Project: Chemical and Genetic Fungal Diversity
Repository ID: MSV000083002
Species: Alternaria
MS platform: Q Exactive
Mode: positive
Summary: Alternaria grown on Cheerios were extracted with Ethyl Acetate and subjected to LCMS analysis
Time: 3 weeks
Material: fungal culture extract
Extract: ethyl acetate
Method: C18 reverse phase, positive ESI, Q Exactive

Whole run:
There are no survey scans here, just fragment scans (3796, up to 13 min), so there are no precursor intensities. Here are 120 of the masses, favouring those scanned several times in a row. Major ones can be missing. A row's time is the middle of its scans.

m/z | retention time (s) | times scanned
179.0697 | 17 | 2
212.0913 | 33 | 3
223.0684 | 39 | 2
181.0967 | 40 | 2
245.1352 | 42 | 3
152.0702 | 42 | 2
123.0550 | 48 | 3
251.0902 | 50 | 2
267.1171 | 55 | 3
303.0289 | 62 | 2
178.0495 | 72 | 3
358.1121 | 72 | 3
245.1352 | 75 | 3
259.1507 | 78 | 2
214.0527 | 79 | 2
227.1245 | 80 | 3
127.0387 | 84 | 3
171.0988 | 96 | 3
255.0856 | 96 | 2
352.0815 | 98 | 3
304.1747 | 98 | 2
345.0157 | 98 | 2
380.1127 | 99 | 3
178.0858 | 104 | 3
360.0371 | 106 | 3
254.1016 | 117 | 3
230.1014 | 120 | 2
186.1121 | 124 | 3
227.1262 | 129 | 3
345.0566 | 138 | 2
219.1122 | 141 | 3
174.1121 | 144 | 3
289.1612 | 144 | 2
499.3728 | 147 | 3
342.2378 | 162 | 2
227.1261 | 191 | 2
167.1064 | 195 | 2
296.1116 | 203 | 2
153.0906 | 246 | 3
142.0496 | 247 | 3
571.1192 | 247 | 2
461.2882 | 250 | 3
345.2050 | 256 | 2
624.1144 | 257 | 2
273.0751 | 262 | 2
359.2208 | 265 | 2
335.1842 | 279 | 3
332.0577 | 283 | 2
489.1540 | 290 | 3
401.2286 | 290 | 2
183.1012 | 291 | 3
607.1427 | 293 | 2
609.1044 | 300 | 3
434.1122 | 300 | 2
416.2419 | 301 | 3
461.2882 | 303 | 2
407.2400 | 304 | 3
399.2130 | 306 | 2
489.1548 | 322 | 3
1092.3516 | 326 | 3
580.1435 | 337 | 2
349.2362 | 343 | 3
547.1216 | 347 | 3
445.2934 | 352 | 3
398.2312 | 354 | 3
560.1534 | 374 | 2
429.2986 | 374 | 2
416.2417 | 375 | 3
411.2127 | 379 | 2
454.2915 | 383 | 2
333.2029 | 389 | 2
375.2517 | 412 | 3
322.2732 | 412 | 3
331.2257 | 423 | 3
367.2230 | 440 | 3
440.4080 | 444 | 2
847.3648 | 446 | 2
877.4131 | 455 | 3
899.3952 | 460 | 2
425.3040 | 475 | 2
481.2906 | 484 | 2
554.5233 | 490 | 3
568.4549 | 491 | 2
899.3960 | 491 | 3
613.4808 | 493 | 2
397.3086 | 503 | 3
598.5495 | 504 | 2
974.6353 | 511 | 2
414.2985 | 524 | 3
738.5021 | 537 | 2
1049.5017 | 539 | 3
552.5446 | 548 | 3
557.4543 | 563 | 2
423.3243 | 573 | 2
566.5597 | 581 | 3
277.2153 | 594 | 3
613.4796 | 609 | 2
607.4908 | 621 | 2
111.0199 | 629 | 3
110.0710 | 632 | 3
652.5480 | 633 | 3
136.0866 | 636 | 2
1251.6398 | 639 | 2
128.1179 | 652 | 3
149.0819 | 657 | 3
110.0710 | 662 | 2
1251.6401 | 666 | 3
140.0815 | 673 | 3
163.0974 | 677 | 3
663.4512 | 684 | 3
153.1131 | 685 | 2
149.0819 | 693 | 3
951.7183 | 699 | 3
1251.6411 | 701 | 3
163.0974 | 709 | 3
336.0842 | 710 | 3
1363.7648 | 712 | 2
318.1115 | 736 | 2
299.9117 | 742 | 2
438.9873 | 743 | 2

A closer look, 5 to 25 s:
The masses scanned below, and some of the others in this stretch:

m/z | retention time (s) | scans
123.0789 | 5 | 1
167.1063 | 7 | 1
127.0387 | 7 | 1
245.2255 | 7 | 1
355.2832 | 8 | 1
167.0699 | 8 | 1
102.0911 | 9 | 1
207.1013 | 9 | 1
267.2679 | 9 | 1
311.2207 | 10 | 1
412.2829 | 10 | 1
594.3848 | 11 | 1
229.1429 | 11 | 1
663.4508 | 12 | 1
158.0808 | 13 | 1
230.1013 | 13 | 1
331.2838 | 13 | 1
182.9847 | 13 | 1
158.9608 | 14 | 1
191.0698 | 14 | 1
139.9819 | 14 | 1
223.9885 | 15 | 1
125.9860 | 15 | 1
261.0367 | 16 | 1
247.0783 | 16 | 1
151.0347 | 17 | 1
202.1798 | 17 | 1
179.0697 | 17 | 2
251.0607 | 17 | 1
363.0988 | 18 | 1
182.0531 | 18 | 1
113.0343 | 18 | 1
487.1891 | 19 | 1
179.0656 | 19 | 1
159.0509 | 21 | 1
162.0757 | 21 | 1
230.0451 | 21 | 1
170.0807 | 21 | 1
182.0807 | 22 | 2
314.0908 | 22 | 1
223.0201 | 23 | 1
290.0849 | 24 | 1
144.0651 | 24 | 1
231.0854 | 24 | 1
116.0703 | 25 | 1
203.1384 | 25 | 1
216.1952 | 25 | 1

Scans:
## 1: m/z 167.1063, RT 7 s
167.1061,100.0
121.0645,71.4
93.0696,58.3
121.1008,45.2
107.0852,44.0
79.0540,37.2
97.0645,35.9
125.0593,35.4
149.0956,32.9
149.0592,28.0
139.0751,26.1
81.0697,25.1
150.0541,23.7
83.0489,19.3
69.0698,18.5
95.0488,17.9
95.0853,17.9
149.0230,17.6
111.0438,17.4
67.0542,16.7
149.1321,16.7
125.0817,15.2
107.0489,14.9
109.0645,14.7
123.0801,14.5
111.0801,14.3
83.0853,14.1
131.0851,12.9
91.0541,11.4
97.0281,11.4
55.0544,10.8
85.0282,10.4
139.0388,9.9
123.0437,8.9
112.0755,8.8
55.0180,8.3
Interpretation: Losses from the precursor: C3H6 to 125.0593, CH2O2 to 121.1008, C2H6O to 121.0645, C2H4O2 to 107.0852. Fragments with one fitting formula: 149.0956 C10H13O+, 139.0751 C8H11O2+, 125.0593 C7H9O2+, 123.0801 C8H11O+, 123.0437 C7H7O2+, 121.1008 C9H13+, 121.0645 C8H9O+, 112.0755 C6H10NO+, 111.0801 C7H11O+, 111.0438 C6H7O2+, 109.0645 C7H9O+, 107.0852 C8H11+, 107.0489 C7H7O+, 97.0645 C6H9O+, 97.0281 C5H5O2+, 95.0853 C7H11+, 95.0488 C6H7O+, 93.0696 C7H9+, 91.0541 C7H7+, 85.0282 C4H5O2+, 83.0853 C6H11+, 83.0489 C5H7O+, 81.0697 C6H9+, 79.0540 C6H7+, 69.0698 C5H9+, 67.0542 C5H7+, 55.0544 C4H7+, 55.0180 C3H3O+.

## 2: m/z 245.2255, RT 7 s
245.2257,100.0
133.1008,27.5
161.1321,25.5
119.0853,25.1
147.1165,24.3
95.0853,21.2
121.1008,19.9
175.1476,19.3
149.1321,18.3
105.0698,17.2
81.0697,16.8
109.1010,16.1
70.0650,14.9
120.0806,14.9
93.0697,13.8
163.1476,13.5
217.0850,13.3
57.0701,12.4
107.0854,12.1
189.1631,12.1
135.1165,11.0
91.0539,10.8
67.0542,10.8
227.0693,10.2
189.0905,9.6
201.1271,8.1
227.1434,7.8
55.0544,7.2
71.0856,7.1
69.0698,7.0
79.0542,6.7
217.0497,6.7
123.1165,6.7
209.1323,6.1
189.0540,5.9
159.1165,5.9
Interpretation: Losses from the precursor: C4H8 to 189.1631. Fragments with one fitting formula: 163.1476 C12H19+, 161.1321 C12H17+, 159.1165 C12H15+, 149.1321 C11H17+, 147.1165 C11H15+, 135.1165 C10H15+, 133.1008 C10H13+, 123.1165 C9H15+, 121.1008 C9H13+, 119.0853 C9H11+, 109.1010 C8H13+, 107.0854 C8H11+, 105.0698 C8H9+, 95.0853 C7H11+, 93.0697 C7H9+, 91.0539 C7H7+, 81.0697 C6H9+, 79.0542 C6H7+, 71.0856 C5H11+, 69.0698 C5H9+, 67.0542 C5H7+, 57.0701 C4H9+, 55.0544 C4H7+.

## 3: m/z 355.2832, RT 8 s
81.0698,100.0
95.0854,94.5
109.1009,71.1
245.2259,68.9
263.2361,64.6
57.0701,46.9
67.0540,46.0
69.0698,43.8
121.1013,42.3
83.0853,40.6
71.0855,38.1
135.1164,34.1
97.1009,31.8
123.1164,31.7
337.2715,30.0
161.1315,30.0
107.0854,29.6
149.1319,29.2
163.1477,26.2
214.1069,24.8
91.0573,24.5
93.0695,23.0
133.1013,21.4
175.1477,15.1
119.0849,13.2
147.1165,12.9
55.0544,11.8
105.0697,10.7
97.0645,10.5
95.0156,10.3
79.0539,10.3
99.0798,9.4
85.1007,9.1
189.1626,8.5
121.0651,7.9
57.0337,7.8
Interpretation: Ion C21H39O4+, likely [M+H]+ of C21H38O4; structure open. (p = 0.96).
Assigned peaks: 55.0544 C4H7+ | 57.0337 C3H5O+ | 57.0701 C4H9+ | 67.0540 C5H7+ | 69.0698 C5H9+ | 71.0855 C5H11+ | 79.0539 C6H7+ | 81.0698 C6H9+ | 83.0853 C6H11+ | 85.1007 C6H13+ | 93.0695 C7H9+ | 95.0854 C7H11+ | 97.0645 C6H9O+ | 97.1009 C7H13+ | 99.0798 C6H11O+ | 105.0697 C8H9+ | 107.0854 C8H11+ | 109.1009 C8H13+ | 119.0849 C9H11+ | 121.0651 C8H9O+ | 121.1013 C9H13+ | 123.1164 C9H15+ | 133.1013 C10H13+ | 135.1164 C10H15+ | 147.1165 C11H15+ | 149.1319 C11H17+ | 161.1315 C12H17+ | 163.1477 C12H19+ | 175.1477 C13H19+ | 189.1626 C14H21+ | 245.2259 C18H29+ | 263.2361 C18H31O+ loss of C3H8O3

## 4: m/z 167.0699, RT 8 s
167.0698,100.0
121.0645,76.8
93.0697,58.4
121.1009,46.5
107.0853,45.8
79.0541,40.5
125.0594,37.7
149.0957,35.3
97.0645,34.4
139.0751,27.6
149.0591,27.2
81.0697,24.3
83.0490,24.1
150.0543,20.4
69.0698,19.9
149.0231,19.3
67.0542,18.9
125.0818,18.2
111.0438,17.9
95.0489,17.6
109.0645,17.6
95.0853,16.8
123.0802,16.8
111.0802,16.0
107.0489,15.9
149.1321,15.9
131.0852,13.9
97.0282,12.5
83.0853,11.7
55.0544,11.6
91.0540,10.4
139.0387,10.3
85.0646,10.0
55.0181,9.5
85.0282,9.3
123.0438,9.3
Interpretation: Ion C9H11O3+, likely [M+H]+ of C9H10O3; structure open. (p = 0.78).
Assigned peaks: 55.0181 C3H3O+ | 55.0544 C4H7+ | 67.0542 C5H7+ | 69.0698 C5H9+ loss of C4H2O3 | 79.0541 C6H7+ loss of C3H4O3 | 81.0697 C6H9+ loss of C3H2O3 | 83.0490 C5H7O+ loss of C4H4O2 | 83.0853 C6H11+ loss of C3O3 | 85.0282 C4H5O2+ loss of C5H6O | 85.0646 C5H9O+ loss of C4H2O2 | 91.0540 C7H7+ loss of C2H4O3 | 93.0697 C7H9+ loss of C2H2O3 | 95.0489 C6H7O+ loss of C3H4O2 | 95.0853 C7H11+ loss of C2O3 | 97.0282 C5H5O2+ loss of C4H6O | 97.0645 C6H9O+ loss of C3H2O2 | 107.0489 C7H7O+ loss of C2H4O2 | 109.0645 C7H9O+ loss of C2H2O2 | 111.0438 C6H7O2+ loss of C3H4O | 111.0802 C7H11O+ loss of C2O2 | 121.0645 C8H9O+ loss of CH2O2 | 123.0438 C7H7O2+ loss of C2H4O | 123.0802 C8H11O+ loss of CO2 | 125.0594 C7H9O2+ loss of C2H2O | 139.0387 C7H7O3+ loss of C2H4 | 139.0751 C8H11O2+ loss of CO | 149.0591 C9H9O2+ loss of H2O | 167.0698 C9H11O3+ precursor

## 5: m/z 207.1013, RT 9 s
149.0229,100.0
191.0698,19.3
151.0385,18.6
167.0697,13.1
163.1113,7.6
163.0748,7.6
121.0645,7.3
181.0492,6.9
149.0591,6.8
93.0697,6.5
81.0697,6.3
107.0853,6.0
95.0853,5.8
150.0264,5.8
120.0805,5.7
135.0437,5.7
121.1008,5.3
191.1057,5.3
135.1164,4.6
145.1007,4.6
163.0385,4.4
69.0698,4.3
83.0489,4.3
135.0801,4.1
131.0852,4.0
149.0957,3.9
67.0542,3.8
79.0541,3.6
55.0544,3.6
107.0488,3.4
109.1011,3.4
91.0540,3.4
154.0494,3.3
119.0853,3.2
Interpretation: Ion C12H15O3+, likely [M+H]+ of C12H14O3; structure open. (p = 0.75).
Assigned peaks: 69.0698 C5H9+ | 81.0697 C6H9+ | 83.0489 C5H7O+ | 93.0697 C7H9+ | 95.0853 C7H11+ | 107.0853 C8H11+ | 121.0645 C8H9O+ loss of C4H6O2 | 121.1008 C9H13+ loss of C3H2O3 | 135.0437 C8H7O2+ loss of C4H8O | 135.0801 C9H11O+ loss of C3H4O2 | 135.1164 C10H15+ loss of C2O3 | 145.1007 C11H13+ loss of CH2O3 | 149.0229 C8H5O3+ loss of C4H10 | 149.0591 C9H9O2+ loss of C3H6O | 151.0385 C8H7O3+ loss of C4H8 | 163.0385 C9H7O3+ loss of C3H8 | 163.0748 C10H11O2+ loss of C2H4O | 163.1113 C11H15O+ loss of CO2 | 167.0697 C9H11O3+ loss of C3H4 | 191.0698 C11H11O3+ loss of CH4

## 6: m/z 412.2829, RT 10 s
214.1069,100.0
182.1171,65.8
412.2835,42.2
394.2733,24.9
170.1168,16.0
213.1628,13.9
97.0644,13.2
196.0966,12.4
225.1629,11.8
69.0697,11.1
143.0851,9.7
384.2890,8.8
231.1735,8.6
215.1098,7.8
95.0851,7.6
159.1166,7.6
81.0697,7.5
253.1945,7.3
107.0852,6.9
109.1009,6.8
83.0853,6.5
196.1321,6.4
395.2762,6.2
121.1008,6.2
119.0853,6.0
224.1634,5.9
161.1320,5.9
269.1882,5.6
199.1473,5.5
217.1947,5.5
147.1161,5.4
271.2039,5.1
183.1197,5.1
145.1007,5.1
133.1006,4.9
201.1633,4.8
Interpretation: Ion formula C26H38NO3+; adduct and structure open. (p = 0.99).
Assigned peaks: 69.0697 C5H9+ | 81.0697 C6H9+ | 83.0853 C6H11+ | 95.0851 C7H11+ | 97.0644 C6H9O+ | 107.0852 C8H11+ | 109.1009 C8H13+ | 119.0853 C9H11+ | 121.1008 C9H13+ | 133.1006 C10H13+ | 143.0851 C11H11+ | 145.1007 C11H13+ | 147.1161 C11H15+ | 159.1166 C12H15+ | 161.1320 C12H17+ | 170.1168 C9H16NO2+ | 182.1171 C10H16NO2+ | 196.0966 C10H14NO3+ | 196.1321 C11H18NO2+ | 199.1473 C15H19+ | 201.1633 C15H21+ | 213.1628 C16H21+ | 217.1947 C16H25+ | 224.1634 C13H22NO2+ | 225.1629 C17H21+ | 231.1735 C16H23O+ | 253.1945 C19H25+ | 271.2039 C19H27O+ | 384.2890 C25H38NO2+ loss of CO | 394.2733 C26H36NO2+ loss of H2O | 412.2835 C26H38NO3+ precursor

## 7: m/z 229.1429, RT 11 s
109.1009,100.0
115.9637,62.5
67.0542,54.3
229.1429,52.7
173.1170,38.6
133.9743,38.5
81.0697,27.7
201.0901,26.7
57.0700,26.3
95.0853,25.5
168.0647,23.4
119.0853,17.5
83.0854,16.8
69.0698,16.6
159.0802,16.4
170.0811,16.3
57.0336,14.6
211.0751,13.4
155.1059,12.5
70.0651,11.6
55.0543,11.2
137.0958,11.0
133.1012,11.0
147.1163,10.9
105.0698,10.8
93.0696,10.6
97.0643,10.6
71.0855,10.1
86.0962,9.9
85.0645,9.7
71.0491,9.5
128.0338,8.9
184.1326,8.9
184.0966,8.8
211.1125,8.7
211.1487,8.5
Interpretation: Losses from the precursor: C6H10O4 to 83.0854. Fragments with one fitting formula: 173.1170 C9H17O3+, 170.0811 C8H12NO3+, 155.1059 C9H15O2+, 137.0958 C9H13O+, 109.1009 C8H13+, 97.0643 C6H9O+, 95.0853 C7H11+, 93.0696 C7H9+, 86.0962 C5H12N+, 85.0645 C5H9O+, 83.0854 C6H11+, 81.0697 C6H9+, 71.0855 C5H11+, 71.0491 C4H7O+, 70.0651 C4H8N+, 69.0698 C5H9+, 67.0542 C5H7+, 57.0700 C4H9+, 57.0336 C3H5O+, 55.0543 C4H7+.

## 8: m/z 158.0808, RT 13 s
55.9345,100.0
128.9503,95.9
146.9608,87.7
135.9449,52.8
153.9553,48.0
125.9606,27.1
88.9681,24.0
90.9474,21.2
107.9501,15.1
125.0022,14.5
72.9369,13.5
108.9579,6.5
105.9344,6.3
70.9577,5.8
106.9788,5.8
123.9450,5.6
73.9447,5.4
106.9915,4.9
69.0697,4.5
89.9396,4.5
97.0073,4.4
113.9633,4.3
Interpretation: Ion formula C7H12NO3+; adduct and structure open. A better scan would help confirm this. Much of the strong signal is not assigned to this ion.

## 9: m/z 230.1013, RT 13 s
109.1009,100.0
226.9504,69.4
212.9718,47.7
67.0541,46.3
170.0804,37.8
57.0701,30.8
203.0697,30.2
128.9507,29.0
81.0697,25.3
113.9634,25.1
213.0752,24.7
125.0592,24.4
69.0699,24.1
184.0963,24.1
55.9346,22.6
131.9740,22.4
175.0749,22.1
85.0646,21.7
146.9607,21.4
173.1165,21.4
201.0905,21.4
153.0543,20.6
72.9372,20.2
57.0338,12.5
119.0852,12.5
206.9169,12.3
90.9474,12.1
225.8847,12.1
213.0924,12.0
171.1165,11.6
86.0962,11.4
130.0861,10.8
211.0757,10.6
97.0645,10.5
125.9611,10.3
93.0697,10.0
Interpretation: Ion formula C10H16NO5+; adduct and structure open. A better scan would help confirm this. (p = 0.98).
Assigned peaks: 57.0338 C3H5O+ | 57.0701 C4H9+ | 67.0541 C5H7+ | 69.0699 C5H9+ | 81.0697 C6H9+ | 85.0646 C5H9O+ | 93.0697 C7H9+ | 97.0645 C6H9O+ | 109.1009 C8H13+ | 119.0852 C9H11+ | 125.0592 C7H9O2+ | 153.0543 C8H9O3+ loss of C2H7NO2 | 170.0804 C8H12NO3+ loss of C2H4O2 | 184.0963 C9H14NO3+ loss of CH2O2 | 213.0752 C10H13O5+ loss of NH3

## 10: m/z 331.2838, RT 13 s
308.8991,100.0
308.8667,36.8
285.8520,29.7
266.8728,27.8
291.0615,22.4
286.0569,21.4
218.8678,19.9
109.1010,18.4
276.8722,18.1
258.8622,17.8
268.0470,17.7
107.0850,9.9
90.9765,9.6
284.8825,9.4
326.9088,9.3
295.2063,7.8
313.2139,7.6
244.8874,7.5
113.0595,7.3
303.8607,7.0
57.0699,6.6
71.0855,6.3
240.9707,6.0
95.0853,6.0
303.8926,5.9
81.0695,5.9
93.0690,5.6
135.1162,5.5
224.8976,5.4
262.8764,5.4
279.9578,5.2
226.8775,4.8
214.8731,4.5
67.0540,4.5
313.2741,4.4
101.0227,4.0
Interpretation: Tentative composition C19H39O4+. A better scan would help confirm this. Much of the strong signal is not assigned to this ion.

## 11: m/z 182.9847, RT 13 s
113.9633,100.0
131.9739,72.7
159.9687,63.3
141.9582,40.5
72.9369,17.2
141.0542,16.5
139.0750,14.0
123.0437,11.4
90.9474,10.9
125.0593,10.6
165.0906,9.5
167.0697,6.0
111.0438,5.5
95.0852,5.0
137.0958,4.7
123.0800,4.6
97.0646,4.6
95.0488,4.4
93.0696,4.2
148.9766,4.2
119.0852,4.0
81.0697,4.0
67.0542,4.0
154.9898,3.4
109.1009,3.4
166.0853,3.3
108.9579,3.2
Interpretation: Probably not a sample metabolite as such: iron adduct ion, FeC5H7N2O2+. A better scan would help confirm this. (p = 0.92)

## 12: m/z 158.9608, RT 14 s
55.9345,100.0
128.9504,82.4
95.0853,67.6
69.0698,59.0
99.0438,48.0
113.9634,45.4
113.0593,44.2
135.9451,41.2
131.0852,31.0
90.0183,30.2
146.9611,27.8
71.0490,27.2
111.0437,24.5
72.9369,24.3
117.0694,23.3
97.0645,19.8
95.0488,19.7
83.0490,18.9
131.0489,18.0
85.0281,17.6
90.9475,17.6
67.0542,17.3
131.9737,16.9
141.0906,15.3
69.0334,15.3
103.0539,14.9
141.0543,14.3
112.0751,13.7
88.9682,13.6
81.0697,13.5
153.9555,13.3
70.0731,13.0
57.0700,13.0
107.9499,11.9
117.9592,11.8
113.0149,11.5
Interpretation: Probably not a sample metabolite as such: iron adduct ion, FeC3H5NO3+. (p = 0.97)

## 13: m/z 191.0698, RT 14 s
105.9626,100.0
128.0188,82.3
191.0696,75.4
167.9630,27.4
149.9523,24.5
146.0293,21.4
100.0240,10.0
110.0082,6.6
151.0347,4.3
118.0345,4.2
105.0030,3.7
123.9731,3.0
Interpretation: Tentative composition C11H11O3+. A better scan would help confirm this. Much of the strong signal is not assigned to this ion.

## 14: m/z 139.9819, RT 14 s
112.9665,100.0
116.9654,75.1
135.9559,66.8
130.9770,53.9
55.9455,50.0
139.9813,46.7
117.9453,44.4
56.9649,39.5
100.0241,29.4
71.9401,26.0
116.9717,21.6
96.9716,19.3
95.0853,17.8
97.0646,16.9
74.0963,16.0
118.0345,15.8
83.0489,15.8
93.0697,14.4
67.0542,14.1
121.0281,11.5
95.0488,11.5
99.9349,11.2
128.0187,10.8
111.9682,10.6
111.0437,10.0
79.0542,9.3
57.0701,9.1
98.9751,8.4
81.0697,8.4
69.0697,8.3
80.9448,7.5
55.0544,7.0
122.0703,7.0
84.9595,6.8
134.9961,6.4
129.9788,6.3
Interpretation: Reads as inorganic or metal-containing ion. (p = 0.80)

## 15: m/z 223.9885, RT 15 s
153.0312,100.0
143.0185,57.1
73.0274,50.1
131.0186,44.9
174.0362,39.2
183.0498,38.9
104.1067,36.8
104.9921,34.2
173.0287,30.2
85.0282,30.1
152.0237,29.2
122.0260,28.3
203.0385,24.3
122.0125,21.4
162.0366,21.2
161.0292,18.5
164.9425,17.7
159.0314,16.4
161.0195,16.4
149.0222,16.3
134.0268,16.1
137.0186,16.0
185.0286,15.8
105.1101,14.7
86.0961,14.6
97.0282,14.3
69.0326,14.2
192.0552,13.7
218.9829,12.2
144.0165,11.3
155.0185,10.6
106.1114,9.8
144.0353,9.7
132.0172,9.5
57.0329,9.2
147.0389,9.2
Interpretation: Reads as inorganic or metal-containing ion. A better scan would help confirm this. (p = 0.60)

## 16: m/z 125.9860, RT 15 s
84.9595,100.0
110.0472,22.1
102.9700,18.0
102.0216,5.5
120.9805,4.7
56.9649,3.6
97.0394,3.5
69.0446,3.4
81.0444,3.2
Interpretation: Probably not a sample metabolite as such: calcium adduct ion, CaC3H4NO2+. (p = 0.65)

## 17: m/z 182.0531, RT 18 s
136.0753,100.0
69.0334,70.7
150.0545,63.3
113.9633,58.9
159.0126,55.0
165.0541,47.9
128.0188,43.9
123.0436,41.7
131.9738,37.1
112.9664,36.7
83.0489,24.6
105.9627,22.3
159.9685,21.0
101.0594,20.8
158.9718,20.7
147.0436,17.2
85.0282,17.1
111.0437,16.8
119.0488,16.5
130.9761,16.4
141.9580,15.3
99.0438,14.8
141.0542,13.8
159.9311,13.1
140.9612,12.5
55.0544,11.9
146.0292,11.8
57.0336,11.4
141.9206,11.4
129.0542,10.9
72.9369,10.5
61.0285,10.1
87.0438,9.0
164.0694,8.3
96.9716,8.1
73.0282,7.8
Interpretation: Fragments with one fitting formula: 129.0542 C6H9O3+, 87.0438 C4H7O2+, 85.0282 C4H5O2+, 73.0282 C3H5O2+, 61.0285 C2H5O2+, 57.0336 C3H5O+.

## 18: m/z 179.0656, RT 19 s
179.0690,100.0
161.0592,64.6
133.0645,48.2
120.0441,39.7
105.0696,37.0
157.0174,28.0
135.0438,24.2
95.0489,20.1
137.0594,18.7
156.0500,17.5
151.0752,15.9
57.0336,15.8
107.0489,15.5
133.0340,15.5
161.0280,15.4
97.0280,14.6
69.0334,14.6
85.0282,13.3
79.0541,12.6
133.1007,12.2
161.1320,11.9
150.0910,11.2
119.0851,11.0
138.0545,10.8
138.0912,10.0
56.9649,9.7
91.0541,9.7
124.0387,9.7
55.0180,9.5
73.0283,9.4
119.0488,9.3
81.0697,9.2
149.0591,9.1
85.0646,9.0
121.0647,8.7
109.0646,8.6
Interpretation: Fragments with one fitting formula: 97.0280 C5H5O2+, 95.0489 C6H7O+, 91.0541 C7H7+, 73.0283 C3H5O2+.

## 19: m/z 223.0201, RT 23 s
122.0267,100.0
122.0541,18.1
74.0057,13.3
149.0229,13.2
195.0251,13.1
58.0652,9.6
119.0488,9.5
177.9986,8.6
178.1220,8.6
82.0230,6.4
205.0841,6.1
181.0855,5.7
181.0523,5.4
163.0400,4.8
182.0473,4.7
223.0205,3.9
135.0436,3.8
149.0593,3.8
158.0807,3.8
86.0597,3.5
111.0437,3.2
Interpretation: Ion formula C6H11N2O3S2+; adduct and structure open. A better scan would help confirm this. (p = 0.92).
Assigned peaks: 58.0652 C3H8N+ | 74.0057 C2H4NS+ | 122.0267 C3H8NO2S+ | 177.9986 C5H8NO2S2+ loss of CH3NO | 195.0251 C5H11N2O2S2+ loss of CO | 223.0205 C6H11N2O3S2+ precursor

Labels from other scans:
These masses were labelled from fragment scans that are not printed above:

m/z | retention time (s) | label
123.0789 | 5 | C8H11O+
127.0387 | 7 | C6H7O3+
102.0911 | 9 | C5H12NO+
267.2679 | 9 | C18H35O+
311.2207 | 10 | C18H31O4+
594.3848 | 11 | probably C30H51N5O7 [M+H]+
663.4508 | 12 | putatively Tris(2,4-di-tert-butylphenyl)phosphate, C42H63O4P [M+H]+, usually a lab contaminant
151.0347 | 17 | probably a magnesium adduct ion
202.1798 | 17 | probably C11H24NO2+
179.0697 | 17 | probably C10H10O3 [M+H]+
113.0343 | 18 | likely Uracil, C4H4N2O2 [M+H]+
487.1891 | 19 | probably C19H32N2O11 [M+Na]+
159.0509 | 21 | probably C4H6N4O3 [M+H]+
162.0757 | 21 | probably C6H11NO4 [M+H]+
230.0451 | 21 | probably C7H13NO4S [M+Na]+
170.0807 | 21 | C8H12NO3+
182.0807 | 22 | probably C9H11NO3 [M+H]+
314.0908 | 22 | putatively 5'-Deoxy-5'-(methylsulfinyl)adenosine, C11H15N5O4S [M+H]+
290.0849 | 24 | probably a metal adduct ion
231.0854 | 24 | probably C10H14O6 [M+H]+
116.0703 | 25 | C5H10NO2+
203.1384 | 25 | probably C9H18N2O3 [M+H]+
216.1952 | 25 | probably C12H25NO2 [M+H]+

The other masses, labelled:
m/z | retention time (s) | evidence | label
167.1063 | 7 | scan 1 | unassigned
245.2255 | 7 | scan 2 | unassigned
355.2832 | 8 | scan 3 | probably C21H38O4 [M+H]+
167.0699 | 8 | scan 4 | probably C9H10O3 [M+H]+
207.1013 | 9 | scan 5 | probably C12H14O3 [M+H]+
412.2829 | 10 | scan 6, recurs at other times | C26H38NO3+ (perhaps background, or a peak's tail)
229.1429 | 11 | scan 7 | unassigned
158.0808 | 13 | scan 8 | probably C7H12NO3+ (the spectrum may be mixed)
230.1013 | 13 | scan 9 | probably C10H16NO5+
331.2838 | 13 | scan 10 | tentatively C19H39O4+ (the spectrum may be mixed)
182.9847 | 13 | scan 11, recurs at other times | probably an iron adduct ion (perhaps background, or a peak's tail)
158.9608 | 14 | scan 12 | probably an iron adduct ion
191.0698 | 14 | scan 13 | tentatively C11H11O3+ (the spectrum may be mixed)
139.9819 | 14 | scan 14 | probably an inorganic or metal-containing ion
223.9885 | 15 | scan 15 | probably an inorganic or metal-containing ion
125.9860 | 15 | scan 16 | probably a calcium adduct ion
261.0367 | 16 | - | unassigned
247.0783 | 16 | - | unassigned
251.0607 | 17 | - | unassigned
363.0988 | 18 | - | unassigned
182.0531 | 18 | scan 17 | unassigned
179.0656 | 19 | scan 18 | unassigned
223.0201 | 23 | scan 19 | probably C6H11N2O3S2+
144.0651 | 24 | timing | probably [M+H-H2O]+ of the molecule that gives 162.0757 (C6H11NO4)

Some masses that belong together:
- At 21 s, 2 masses probably come from one molecule, C6H11NO4: 162.0757 [M+H]+ and 144.0651 [M+H-H2O]+.